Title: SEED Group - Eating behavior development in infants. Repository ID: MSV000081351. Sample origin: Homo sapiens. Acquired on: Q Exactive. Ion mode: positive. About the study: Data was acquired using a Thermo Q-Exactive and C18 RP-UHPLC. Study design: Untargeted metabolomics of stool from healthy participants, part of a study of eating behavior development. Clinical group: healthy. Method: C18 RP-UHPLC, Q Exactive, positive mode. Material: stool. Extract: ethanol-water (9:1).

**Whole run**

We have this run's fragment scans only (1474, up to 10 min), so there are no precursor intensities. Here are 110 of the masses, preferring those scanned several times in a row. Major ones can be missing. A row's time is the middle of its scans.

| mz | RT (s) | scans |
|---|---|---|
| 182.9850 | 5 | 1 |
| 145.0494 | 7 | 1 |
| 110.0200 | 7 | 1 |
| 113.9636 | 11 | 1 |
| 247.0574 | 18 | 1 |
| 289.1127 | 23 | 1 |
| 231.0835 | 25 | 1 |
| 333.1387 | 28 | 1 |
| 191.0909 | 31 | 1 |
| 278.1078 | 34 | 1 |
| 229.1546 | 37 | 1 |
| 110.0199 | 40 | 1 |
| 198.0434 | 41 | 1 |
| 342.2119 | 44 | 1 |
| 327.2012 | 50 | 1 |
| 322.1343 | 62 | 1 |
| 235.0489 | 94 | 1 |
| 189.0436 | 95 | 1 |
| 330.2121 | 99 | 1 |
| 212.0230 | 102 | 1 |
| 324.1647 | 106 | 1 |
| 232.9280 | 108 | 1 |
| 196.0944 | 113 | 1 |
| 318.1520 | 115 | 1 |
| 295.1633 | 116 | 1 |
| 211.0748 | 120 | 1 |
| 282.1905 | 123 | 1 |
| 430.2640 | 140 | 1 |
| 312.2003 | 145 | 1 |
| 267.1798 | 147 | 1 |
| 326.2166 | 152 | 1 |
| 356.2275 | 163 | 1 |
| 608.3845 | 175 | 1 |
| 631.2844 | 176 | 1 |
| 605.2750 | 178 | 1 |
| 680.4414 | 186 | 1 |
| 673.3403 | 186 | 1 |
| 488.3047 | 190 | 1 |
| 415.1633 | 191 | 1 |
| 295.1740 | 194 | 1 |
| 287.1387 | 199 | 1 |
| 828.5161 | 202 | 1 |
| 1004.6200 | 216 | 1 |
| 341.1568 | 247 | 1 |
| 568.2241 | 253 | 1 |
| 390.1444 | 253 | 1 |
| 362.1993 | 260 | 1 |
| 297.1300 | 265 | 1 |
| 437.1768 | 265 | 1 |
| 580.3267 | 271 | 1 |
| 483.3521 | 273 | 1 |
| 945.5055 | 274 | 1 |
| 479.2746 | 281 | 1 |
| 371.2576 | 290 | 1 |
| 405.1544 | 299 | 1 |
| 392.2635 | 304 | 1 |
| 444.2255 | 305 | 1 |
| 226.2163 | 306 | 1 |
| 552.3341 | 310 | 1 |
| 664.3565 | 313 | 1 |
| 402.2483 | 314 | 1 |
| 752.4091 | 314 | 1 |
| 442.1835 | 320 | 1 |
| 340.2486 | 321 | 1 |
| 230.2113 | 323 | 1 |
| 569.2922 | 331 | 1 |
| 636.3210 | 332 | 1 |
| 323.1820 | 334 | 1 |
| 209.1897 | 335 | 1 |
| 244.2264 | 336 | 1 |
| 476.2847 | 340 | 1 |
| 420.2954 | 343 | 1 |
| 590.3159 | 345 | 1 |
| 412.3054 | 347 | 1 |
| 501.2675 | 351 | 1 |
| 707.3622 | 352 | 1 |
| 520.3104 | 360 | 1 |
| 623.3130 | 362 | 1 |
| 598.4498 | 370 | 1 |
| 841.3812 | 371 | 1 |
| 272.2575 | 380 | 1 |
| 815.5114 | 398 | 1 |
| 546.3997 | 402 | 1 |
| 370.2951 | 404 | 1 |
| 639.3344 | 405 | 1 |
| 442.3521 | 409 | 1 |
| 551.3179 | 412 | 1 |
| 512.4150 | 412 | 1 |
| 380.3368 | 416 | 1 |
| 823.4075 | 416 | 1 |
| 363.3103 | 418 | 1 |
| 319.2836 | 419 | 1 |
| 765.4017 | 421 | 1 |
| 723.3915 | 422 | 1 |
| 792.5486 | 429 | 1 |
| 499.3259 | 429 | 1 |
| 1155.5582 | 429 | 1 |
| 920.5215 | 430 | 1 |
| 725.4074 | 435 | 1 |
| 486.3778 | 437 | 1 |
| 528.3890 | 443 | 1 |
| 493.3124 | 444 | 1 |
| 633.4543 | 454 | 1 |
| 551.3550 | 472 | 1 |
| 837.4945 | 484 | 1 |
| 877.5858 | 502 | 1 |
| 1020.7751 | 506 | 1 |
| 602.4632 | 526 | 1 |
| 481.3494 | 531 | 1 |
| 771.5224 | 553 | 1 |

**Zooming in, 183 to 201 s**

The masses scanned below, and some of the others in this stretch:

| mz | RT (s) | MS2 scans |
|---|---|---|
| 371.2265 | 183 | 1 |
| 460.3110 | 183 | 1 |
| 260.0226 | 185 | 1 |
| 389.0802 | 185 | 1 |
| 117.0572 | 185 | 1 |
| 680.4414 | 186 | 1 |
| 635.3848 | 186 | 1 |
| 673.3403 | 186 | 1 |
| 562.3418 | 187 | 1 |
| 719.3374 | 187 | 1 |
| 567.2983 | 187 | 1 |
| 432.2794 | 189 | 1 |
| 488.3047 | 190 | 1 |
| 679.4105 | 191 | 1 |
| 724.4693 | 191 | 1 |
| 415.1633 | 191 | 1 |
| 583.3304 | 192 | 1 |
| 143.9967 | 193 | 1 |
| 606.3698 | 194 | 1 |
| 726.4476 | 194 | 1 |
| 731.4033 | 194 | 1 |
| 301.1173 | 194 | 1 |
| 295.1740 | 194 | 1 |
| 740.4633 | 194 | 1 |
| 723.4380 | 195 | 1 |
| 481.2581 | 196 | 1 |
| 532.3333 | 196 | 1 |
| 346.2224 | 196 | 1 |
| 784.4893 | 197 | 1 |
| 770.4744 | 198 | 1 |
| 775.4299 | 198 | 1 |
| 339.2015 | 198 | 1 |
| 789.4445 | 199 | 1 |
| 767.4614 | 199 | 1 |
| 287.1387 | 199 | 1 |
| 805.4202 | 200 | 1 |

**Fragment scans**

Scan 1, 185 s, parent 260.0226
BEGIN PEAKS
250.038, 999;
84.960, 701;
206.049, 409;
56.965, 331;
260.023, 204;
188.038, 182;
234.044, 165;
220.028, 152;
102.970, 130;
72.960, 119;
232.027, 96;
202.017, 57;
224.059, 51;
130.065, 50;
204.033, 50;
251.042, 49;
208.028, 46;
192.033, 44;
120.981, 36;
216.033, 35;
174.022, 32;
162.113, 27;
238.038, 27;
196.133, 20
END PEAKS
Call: Reads as calcium adduct ion (CaC11H10NO4+). Estimated probability 0.65.

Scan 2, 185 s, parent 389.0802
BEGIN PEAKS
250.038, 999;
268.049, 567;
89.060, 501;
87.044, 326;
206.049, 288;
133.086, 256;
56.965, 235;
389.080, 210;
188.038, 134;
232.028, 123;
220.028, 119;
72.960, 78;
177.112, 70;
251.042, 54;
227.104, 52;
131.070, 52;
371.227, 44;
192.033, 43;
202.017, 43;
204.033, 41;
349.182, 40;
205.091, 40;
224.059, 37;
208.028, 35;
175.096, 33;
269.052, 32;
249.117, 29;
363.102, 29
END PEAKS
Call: Small ions: 131.070 C6H11O3+, 89.060 C4H9O2+, 87.044 C4H7O2+. Ranked ion formulas (unconfirmed): C18H17N2O6S+, score 0.40.

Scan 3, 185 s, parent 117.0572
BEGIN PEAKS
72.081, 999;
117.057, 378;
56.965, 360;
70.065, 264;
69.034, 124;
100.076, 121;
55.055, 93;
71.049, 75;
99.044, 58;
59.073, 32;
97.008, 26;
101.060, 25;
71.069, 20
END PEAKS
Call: Small ions: 55.055 C4H7+.

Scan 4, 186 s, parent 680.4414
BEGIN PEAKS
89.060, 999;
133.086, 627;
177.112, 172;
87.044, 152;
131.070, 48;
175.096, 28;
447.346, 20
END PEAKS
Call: C30H66NO15+; most likely C30H62O15 as [M+NH4]+. No structure assigned. Estimated probability 0.87. Class: Organooxygen compounds.
Peak formulas, by exact mass: 87.044 = C4H7O2+ | 89.060 = C4H9O2+ | 131.070 = C6H11O3+ | 177.112 = C8H17O4+
Possible structures for C30H62O15 [M+NH4]+ (probability): CCOCCOCCOCCOCCOCCOCCOCCOCCOCCOCCOCCOCCOCCOCCO, p=43% | OCCOCCOCCOCCOCCOCCOCCCCOCCOCCOCCOCCOCCOCCOCCO, p=17% | not listed, p=40%

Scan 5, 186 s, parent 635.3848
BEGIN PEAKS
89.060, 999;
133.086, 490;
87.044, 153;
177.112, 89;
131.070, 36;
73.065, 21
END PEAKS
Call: Likely HO-PEG14-OH, OCCOCCOCCOCCOCCOCCOCCOCCOCCOCCOCCOCCOCCOCCO (C28H58O15, [M+H]+). Estimated probability 0.83. Class: Organooxygen compounds.
Peak formulas, by exact mass: 87.044 = C4H7O2+ | 89.060 = C4H9O2+ | 177.112 = C8H17O4+
Possible structures for C28H58O15 [M+H]+ (probability): HO-PEG14-OH, OCCOCCOCCOCCOCCOCCOCCOCCOCCOCCOCCOCCOCCOCCO, p=83% | not listed, p=17%

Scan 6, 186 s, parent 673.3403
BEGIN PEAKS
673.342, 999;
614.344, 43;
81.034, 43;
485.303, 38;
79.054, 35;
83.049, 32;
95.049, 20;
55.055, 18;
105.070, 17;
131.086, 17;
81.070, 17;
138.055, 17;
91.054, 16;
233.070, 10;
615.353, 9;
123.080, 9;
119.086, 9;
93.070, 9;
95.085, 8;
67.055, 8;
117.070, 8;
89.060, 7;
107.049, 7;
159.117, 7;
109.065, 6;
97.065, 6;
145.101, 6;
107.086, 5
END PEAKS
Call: Elutes with scan 5, and the two masses fit one molecule, C28H58O15, as [M+H]+ there and [M+K]+ here. The ion is then C28H58KO15+.
Peak formulas, by exact mass: 55.055 = C4H7+ | 67.055 = C5H7+ | 79.054 = C6H7+ | 81.034 = C5H5O+ | 81.070 = C6H9+ | 83.049 = C5H7O+ | 89.060 = C4H9O2+ | 91.054 = C7H7+ | 93.070 = C7H9+ | 95.049 = C6H7O+ | 95.085 = C7H11+ | 97.065 = C6H9O+ | 105.070 = C8H9+ | 107.049 = C7H7O+ | 107.086 = C8H11+ | 109.065 = C7H9O+ | 117.070 = C9H9+ | 119.086 = C9H11+ | 123.080 = C8H11O+ | 131.086 = C10H11+ | 145.101 = C11H13+ | 159.117 = C12H15+ | 673.342 = C28H58KO15+ precursor

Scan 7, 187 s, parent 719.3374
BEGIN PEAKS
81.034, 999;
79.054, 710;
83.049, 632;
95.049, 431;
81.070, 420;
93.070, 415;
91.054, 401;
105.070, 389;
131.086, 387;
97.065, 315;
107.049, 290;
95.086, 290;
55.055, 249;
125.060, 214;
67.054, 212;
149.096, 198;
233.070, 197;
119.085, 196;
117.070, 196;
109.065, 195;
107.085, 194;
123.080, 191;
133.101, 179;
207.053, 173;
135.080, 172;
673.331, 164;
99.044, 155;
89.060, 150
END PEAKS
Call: Losses from the precursor: CH2O2 to 673.331. Ranked ion formulas (unconfirmed): C36H51N2O13+, score 0.66; C48H47O6+, score 0.09. Top candidate: [M+H]+ of C36H50N2O13. Under C36H51N2O13+: peaks explained: 673.331 C35H49N2O11+, 233.070 C15H9N2O+, 149.096 C10H13O+, 135.080 C9H11O+, 131.086 C10H11+, 125.060 C7H9O2+, 123.080 C8H11O+, 119.085 C9H11+, 117.070 C9H9+, 109.065 C7H9O+, 107.085 C8H11+, 107.049 C7H7O+, 105.070 C8H9+, 99.044 C5H7O2+, 97.065 C6H9O+, 95.086 C7H11+, 95.049 C6H7O+, 93.070 C7H9+, 91.054 C7H7+, 89.060 C4H9O2+, 83.049 C5H7O+, 81.070 C6H9+, 81.034 C5H5O+, 79.054 C6H7+, 67.054 C5H7+, 55.055 C4H7+.

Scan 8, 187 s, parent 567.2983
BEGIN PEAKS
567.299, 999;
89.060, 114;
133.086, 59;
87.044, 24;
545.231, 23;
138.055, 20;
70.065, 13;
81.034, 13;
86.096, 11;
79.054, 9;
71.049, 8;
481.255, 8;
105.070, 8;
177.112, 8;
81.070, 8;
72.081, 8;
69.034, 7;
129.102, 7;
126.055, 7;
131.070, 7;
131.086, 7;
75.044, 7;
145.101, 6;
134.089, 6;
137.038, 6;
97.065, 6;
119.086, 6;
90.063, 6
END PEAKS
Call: Small ions: 145.101 C11H13+, 138.055 C7H8NO2+, 131.086 C10H11+, 129.102 C6H13N2O+, 119.086 C9H11+, 105.070 C8H9+, 97.065 C6H9O+, 89.060 C4H9O2+, 87.044 C4H7O2+, 86.096 C5H12N+, 81.070 C6H9+, 81.034 C5H5O+, 79.054 C6H7+, 75.044 C3H7O2+, 72.081 C4H10N+, 71.049 C4H7O+, 70.065 C4H8N+, 69.034 C4H5O+. Ranked ion formulas (unconfirmed): C22H43N6O11+, score 0.22.

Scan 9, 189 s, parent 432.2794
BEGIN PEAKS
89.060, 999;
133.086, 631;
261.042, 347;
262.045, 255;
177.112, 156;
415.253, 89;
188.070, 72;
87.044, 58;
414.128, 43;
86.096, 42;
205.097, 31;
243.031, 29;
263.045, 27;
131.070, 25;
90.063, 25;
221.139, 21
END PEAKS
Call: Likely Nonaethylene glycol, OCCOCCOCCOCCOCCOCCOCCOCCOCCO (C18H38O10, [M+NH4]+). Estimated probability 0.83.
Peak formulas, by exact mass: 87.044 = C4H7O2+ | 89.060 = C4H9O2+ | 177.112 = C8H17O4+ | 188.070 = C11H10NO2+ | 415.253 = C18H39O10+ (NH3 lost)
Possible structures for C18H38O10 [M+NH4]+ (probability): Nonaethylene glycol, OCCOCCOCCOCCOCCOCCOCCOCCOCCO, p=83% | not listed, p=17%

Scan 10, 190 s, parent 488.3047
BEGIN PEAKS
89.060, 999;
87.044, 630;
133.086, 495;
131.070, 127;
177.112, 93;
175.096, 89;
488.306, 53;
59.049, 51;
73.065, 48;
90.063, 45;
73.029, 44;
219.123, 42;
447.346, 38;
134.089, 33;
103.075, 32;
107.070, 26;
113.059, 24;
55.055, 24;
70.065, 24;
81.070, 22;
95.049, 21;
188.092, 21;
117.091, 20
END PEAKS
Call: C21H46NO11+; most likely C21H42O11 as [M+NH4]+. No structure assigned. Estimated probability 0.96.
Peak formulas, by exact mass: 59.049 = C3H7O+ | 73.029 = C3H5O2+ | 73.065 = C4H9O+ | 87.044 = C4H7O2+ | 89.060 = C4H9O2+ | 131.070 = C6H11O3+ | 175.096 = C8H15O4+ | 177.112 = C8H17O4+ | 219.123 = C10H19O5+ | 488.306 = C21H46NO11+ precursor
Possible structures (probability): OCCOCCOCCOCCOCCOCCOCCOCCOCCOCC1CO1 as [M+NH4]+, p=11% | COCCOCCOCCOCCOCCOCCOCCOCCOCCC(=O)OC as [M+NH4]+, p=9% | NCOCCOCCOCCOCCOCCOCCOCCOCCOCCOCCO as [M+H]+, p=5% | not listed, p=75%

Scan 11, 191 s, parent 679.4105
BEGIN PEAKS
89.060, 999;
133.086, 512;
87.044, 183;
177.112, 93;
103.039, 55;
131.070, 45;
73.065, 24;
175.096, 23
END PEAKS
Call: Likely HO-PEG15-OH, OCCOCCOCCOCCOCCOCCOCCOCCOCCOCCOCCOCCOCCOCCOCCO (C30H62O16, [M+H]+). Estimated probability 0.86. Class: Organooxygen compounds.
Peak formulas, by exact mass: 87.044 = C4H7O2+ | 89.060 = C4H9O2+ | 103.039 = C4H7O3+ | 131.070 = C6H11O3+ | 177.112 = C8H17O4+
Possible structures for C30H62O16 [M+H]+ (probability): HO-PEG15-OH, OCCOCCOCCOCCOCCOCCOCCOCCOCCOCCOCCOCCOCCOCCOCCO, p=86% | not listed, p=14%

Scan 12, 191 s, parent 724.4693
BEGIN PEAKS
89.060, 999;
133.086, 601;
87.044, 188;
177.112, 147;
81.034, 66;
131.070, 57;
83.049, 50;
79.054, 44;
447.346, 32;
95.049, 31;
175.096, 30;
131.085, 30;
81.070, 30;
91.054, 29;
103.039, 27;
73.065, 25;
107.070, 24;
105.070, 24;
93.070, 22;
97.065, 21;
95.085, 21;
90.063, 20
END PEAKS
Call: Ion formula probably C32H70NO16+. Estimated probability 0.51.
Peak formulas, by exact mass: 79.054 = C6H7+ | 81.034 = C5H5O+ | 83.049 = C5H7O+ | 87.044 = C4H7O2+ | 89.060 = C4H9O2+ | 131.070 = C6H11O3+ | 177.112 = C8H17O4+
Possible structures for C32H66O16 [M+NH4]+ (probability): OCCOCCOCCOCCOCCOCCOCCOCCCCOCCOCCOCCOCCOCCOCCOCCO (in silico), p=8% | CCOCCOCCOCCOCCOCCOCCOCCOCCOCCOCCOCCOCCOCCOCCOCCO, p=7% | not listed, p=85%

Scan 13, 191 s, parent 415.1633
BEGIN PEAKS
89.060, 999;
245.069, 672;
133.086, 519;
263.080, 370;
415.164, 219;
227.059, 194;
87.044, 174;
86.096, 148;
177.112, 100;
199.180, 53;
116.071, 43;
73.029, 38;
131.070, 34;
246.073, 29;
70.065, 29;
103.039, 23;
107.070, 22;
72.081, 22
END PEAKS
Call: Small ions: 89.060 C4H9O2+, 87.044 C4H7O2+, 86.096 C5H12N+.

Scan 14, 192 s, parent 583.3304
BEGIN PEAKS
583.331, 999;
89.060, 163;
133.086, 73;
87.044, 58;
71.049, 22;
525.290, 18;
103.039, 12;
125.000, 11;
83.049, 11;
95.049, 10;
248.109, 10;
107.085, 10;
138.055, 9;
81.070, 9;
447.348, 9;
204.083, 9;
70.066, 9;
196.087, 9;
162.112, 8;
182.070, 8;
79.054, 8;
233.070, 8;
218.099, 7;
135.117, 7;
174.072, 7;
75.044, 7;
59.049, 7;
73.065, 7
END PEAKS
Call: C25H52NaO13+; most likely C25H52O13 as [M+Na]+. No structure assigned. Another ion of the same compound would help confirm this. Estimated probability 0.78.
Peak formulas, by exact mass: 59.049 = C3H7O+ | 71.049 = C4H7O+ | 73.065 = C4H9O+ | 75.044 = C3H7O2+ | 79.054 = C6H7+ | 81.070 = C6H9+ | 83.049 = C5H7O+ | 87.044 = C4H7O2+ | 89.060 = C4H9O2+ | 95.049 = C6H7O+ | 103.039 = C4H7O3+ | 107.085 = C8H11+ | 135.117 = C10H15+ | 583.331 = C25H52NaO13+ precursor

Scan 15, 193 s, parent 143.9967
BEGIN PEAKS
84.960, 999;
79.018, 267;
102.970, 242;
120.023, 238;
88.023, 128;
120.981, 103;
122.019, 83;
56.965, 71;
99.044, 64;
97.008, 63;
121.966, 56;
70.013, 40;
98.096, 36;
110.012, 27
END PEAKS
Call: Likely inorganic or metal-containing ion. This scan alone may not settle the call. Estimated probability 0.78.

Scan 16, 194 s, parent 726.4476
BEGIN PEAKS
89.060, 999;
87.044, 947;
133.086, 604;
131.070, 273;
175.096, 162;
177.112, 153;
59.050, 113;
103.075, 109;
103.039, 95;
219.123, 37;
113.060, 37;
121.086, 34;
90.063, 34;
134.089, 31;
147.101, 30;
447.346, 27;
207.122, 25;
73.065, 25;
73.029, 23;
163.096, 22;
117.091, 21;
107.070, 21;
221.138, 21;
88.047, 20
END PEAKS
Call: C31H68NO17+; most likely C31H64O17 as [M+NH4]+. No structure assigned. Estimated probability 0.71.
Peak formulas, by exact mass: 59.050 = C3H7O+ | 87.044 = C4H7O2+ | 89.060 = C4H9O2+ | 103.039 = C4H7O3+ | 103.075 = C5H11O2+ | 131.070 = C6H11O3+ | 175.096 = C8H15O4+ | 177.112 = C8H17O4+

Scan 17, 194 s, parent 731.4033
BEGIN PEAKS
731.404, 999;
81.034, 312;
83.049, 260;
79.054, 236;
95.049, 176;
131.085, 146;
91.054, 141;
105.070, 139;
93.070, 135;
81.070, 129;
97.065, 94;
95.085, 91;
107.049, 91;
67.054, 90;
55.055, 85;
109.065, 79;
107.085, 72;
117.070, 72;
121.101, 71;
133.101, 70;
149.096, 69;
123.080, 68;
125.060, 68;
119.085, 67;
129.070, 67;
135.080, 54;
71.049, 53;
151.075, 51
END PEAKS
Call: Appears at about the same time as scan 16, and the two masses fit one molecule, C31H64O17, as [M+NH4]+ there and [M+Na]+ here. That would make the ion C31H64NaO17+.
Peak formulas, by exact mass: 55.055 = C4H7+ | 67.054 = C5H7+ | 71.049 = C4H7O+ | 79.054 = C6H7+ | 81.034 = C5H5O+ | 81.070 = C6H9+ | 83.049 = C5H7O+ | 91.054 = C7H7+ | 93.070 = C7H9+ | 95.049 = C6H7O+ | 95.085 = C7H11+ | 97.065 = C6H9O+ | 105.070 = C8H9+ | 107.049 = C7H7O+ | 107.085 = C8H11+ | 109.065 = C7H9O+ | 117.070 = C9H9+ | 119.085 = C9H11+ | 123.080 = C8H11O+ | 125.060 = C7H9O2+ | 129.070 = C10H9+ | 131.085 = C10H11+ | 135.080 = C9H11O+ | 149.096 = C10H13O+ | 151.075 = C9H11O2+ | 731.404 = C31H64NaO17+ precursor

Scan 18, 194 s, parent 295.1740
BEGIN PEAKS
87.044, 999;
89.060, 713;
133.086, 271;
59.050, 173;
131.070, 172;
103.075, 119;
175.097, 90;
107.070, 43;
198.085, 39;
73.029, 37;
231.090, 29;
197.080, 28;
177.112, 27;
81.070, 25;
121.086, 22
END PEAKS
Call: C13H27O7+; most likely C13H26O7 as [M+H]+. No structure assigned. Estimated probability 0.73.
Peak formulas, by exact mass: 59.050 = C3H7O+ | 87.044 = C4H7O2+ | 89.060 = C4H9O2+ | 103.075 = C5H11O2+ | 107.070 = C4H11O3+ | 131.070 = C6H11O3+ | 175.097 = C8H15O4+
Possible structures for C13H26O7 [M+H]+ (probability): COCCOCCOCCOCCOCCC(=O)OC, p=18% | not listed, p=82%

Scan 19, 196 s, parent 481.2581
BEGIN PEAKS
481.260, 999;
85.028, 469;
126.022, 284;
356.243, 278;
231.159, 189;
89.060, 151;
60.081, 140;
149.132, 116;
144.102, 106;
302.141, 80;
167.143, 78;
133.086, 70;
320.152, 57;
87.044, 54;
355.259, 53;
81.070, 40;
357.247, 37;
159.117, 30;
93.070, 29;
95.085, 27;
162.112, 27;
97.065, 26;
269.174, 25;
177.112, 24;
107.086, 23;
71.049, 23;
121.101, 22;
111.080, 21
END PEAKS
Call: C21H41N2O8S+; most likely C21H40N2O8S as [M+H]+. No structure assigned. Estimated probability 0.95. Class: Fatty Acyls.
Peak formulas, by exact mass: 60.081 = C3H10N+ | 71.049 = C4H7O+ | 81.070 = C6H9+ | 85.028 = C4H5O2+ | 87.044 = C4H7O2+ | 89.060 = C4H9O2+ | 93.070 = C7H9+ | 95.085 = C7H11+ | 97.065 = C6H9O+ | 107.086 = C8H11+ | 111.080 = C7H11O+ | 126.022 = C2H8NO3S+ | 144.102 = C7H14NO2+ | 149.132 = C11H17+ | 159.117 = C12H15+ | 162.112 = C7H16NO3+ | 167.143 = C11H19O+ | 177.112 = C8H17O4+ | 231.159 = C12H23O4+ | 269.174 = C15H25O4+ | 302.141 = C14H24NO4S+ | 320.152 = C14H26NO5S+ | 355.259 = C19H35N2O4+ | 356.243 = C19H34NO5+ | 481.260 = C21H41N2O8S+ precursor
Possible structures for C21H40N2O8S [M+H]+ (probability): C[N+](C)(C)CC(CC(=O)[O-])OC(=O)CCCCCCCCCCC(=O)NCCS(=O)(=O)O (in silico), p=22% | not listed, p=78%

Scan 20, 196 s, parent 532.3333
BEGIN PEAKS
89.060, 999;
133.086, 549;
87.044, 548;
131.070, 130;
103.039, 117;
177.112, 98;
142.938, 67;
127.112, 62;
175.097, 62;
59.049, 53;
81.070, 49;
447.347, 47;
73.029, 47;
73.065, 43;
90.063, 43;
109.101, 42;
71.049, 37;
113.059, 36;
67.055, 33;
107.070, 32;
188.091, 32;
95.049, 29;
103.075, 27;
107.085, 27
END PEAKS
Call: C23H50NO12+; most likely C23H46O12 as [M+NH4]+. No structure assigned. Estimated probability 0.94.
Peak formulas, by exact mass: 59.049 = C3H7O+ | 73.029 = C3H5O2+ | 73.065 = C4H9O+ | 81.070 = C6H9+ | 87.044 = C4H7O2+ | 89.060 = C4H9O2+ | 103.039 = C4H7O3+ | 109.101 = C8H13+ | 127.112 = C8H15O+ | 131.070 = C6H11O3+ | 175.097 = C8H15O4+ | 177.112 = C8H17O4+
Possible structures for C23H46O12 [M+NH4]+ (probability): CCOC(=O)CCOCCOCCOCCOCCOCCOCCOCCOCCOCCO, p=12% | OCCOCCOCCOCCOCCOCCOCCOCCOCCOCCOCC1CO1, p=9% | COCCOCCOCCOCCOCCOCCOCCOCCOCCOCCC(=O)OC, p=4% | not listed, p=75%

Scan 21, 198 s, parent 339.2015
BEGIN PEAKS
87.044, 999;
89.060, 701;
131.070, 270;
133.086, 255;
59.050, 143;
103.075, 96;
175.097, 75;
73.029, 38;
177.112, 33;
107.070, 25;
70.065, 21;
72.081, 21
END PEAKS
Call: C15H31O8+; most likely C15H30O8 as [M+H]+. No structure assigned. Estimated probability 0.92.
Peak formulas, by exact mass: 59.050 = C3H7O+ | 87.044 = C4H7O2+ | 89.060 = C4H9O2+ | 103.075 = C5H11O2+ | 131.070 = C6H11O3+ | 175.097 = C8H15O4+
Possible structures for C15H30O8 [M+H]+ (probability): COCCOCCOCCOCCOCCOCCC(=O)OC, p=32% | not listed, p=68%

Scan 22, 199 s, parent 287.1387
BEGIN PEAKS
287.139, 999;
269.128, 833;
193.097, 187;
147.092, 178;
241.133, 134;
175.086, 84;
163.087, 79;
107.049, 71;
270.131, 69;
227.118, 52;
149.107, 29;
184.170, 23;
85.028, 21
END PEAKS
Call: C16H19N2O3+; most likely C16H18N2O3 as [M+H]+. No structure assigned. Estimated probability 0.94.
Peak formulas, by exact mass: 107.049 = C7H7O+ | 147.092 = C9H11N2+ | 163.087 = C9H11N2O+ | 175.086 = C10H11N2O+ | 193.097 = C10H13N2O2+ (C6H6O lost) | 227.118 = C14H15N2O+ (C2H4O2 lost) | 241.133 = C15H17N2O+ (CH2O2 lost) | 269.128 = C16H17N2O2+ (H2O lost) | 287.139 = C16H19N2O3+ precursor

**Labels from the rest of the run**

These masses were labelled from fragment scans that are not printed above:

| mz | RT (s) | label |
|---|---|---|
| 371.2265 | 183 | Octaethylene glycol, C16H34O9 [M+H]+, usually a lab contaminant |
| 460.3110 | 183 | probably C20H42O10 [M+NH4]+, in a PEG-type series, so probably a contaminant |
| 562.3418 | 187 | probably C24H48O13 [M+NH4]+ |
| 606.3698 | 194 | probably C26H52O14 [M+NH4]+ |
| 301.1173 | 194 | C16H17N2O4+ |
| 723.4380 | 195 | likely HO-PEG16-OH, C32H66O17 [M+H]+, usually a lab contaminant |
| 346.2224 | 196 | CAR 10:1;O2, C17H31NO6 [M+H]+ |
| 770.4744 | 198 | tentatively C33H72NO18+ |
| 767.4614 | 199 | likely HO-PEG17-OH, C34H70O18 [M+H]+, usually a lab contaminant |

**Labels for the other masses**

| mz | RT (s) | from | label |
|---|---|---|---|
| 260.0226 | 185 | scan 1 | probably a calcium adduct ion |
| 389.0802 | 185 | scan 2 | no label |
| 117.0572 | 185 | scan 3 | no label |
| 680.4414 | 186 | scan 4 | probably C30H62O15 [M+NH4]+, in a PEG-type series, so probably a contaminant |
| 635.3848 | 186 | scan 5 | likely HO-PEG14-OH, C28H58O15 [M+H]+, usually a lab contaminant |
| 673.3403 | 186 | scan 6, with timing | probably [M+K]+ of the molecule that gives 635.3848 (likely HO-PEG14-OH), usually a lab contaminant |
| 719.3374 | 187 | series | probably a PEG-type polymer or detergent, in a series with steps of C2H4O |
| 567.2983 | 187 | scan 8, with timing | probably [M+Na]+ of the molecule that gives 562.3418 (C24H48O13) |
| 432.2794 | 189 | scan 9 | likely Nonaethylene glycol, C18H38O10 [M+NH4]+, usually a lab contaminant |
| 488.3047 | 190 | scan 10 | probably C21H42O11 [M+NH4]+ |
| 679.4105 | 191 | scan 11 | likely HO-PEG15-OH, C30H62O16 [M+H]+, usually a lab contaminant |
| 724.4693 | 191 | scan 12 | tentatively C32H70NO16+, in a PEG-type series, so probably a contaminant |
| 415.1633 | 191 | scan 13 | no label |
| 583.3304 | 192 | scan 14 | probably C25H52O13 [M+Na]+ |
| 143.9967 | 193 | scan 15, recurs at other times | probably an inorganic or metal-containing ion (perhaps background, or a peak's tail) |
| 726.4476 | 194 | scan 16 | probably C31H64O17 [M+NH4]+ |
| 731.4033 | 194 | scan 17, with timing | probably [M+Na]+ of the molecule that gives 726.4476 (C31H64O17) |
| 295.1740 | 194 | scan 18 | probably C13H26O7 [M+H]+ |
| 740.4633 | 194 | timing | probably [M+NH4]+ of the molecule that gives 723.4380 (likely HO-PEG16-OH), usually a lab contaminant |
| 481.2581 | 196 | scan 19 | probably C21H40N2O8S [M+H]+ |
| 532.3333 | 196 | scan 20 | probably C23H46O12 [M+NH4]+ |
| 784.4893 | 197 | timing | probably [M+NH4]+ of the molecule that gives 767.4614 (likely HO-PEG17-OH), usually a lab contaminant |
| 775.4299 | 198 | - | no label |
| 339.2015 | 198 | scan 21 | probably C15H30O8 [M+H]+ |
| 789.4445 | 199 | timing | probably [M+Na]+ of the molecule that gives 767.4614 (likely HO-PEG17-OH), usually a lab contaminant |
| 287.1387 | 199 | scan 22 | probably C16H18N2O3 [M+H]+ |
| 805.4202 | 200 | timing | probably [M+K]+ of the molecule that gives 767.4614 (likely HO-PEG17-OH), usually a lab contaminant |

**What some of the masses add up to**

- At 186 s, 2 masses probably come from one molecule, likely HO-PEG14-OH (C28H58O15), usually a lab contaminant: 635.3848 [M+H]+ and 673.3403 [M+K]+.
- At 187 s, 2 masses probably come from one molecule, C24H48O13: 562.3418 [M+NH4]+ and 567.2983 [M+Na]+.
- At 194 s, 2 masses probably come from one molecule, C31H64O17: 726.4476 [M+NH4]+ and 731.4033 [M+Na]+.
- At 195 s, 2 masses probably come from one molecule, likely HO-PEG16-OH (C32H66O17), usually a lab contaminant: 723.4380 [M+H]+ and 740.4633 [M+NH4]+.
- At 199 s, 4 masses probably come from one molecule, likely HO-PEG17-OH (C34H70O18), usually a lab contaminant: 767.4614 [M+H]+, 789.4445 [M+Na]+, 784.4893 [M+NH4]+ and 805.4202 [M+K]+.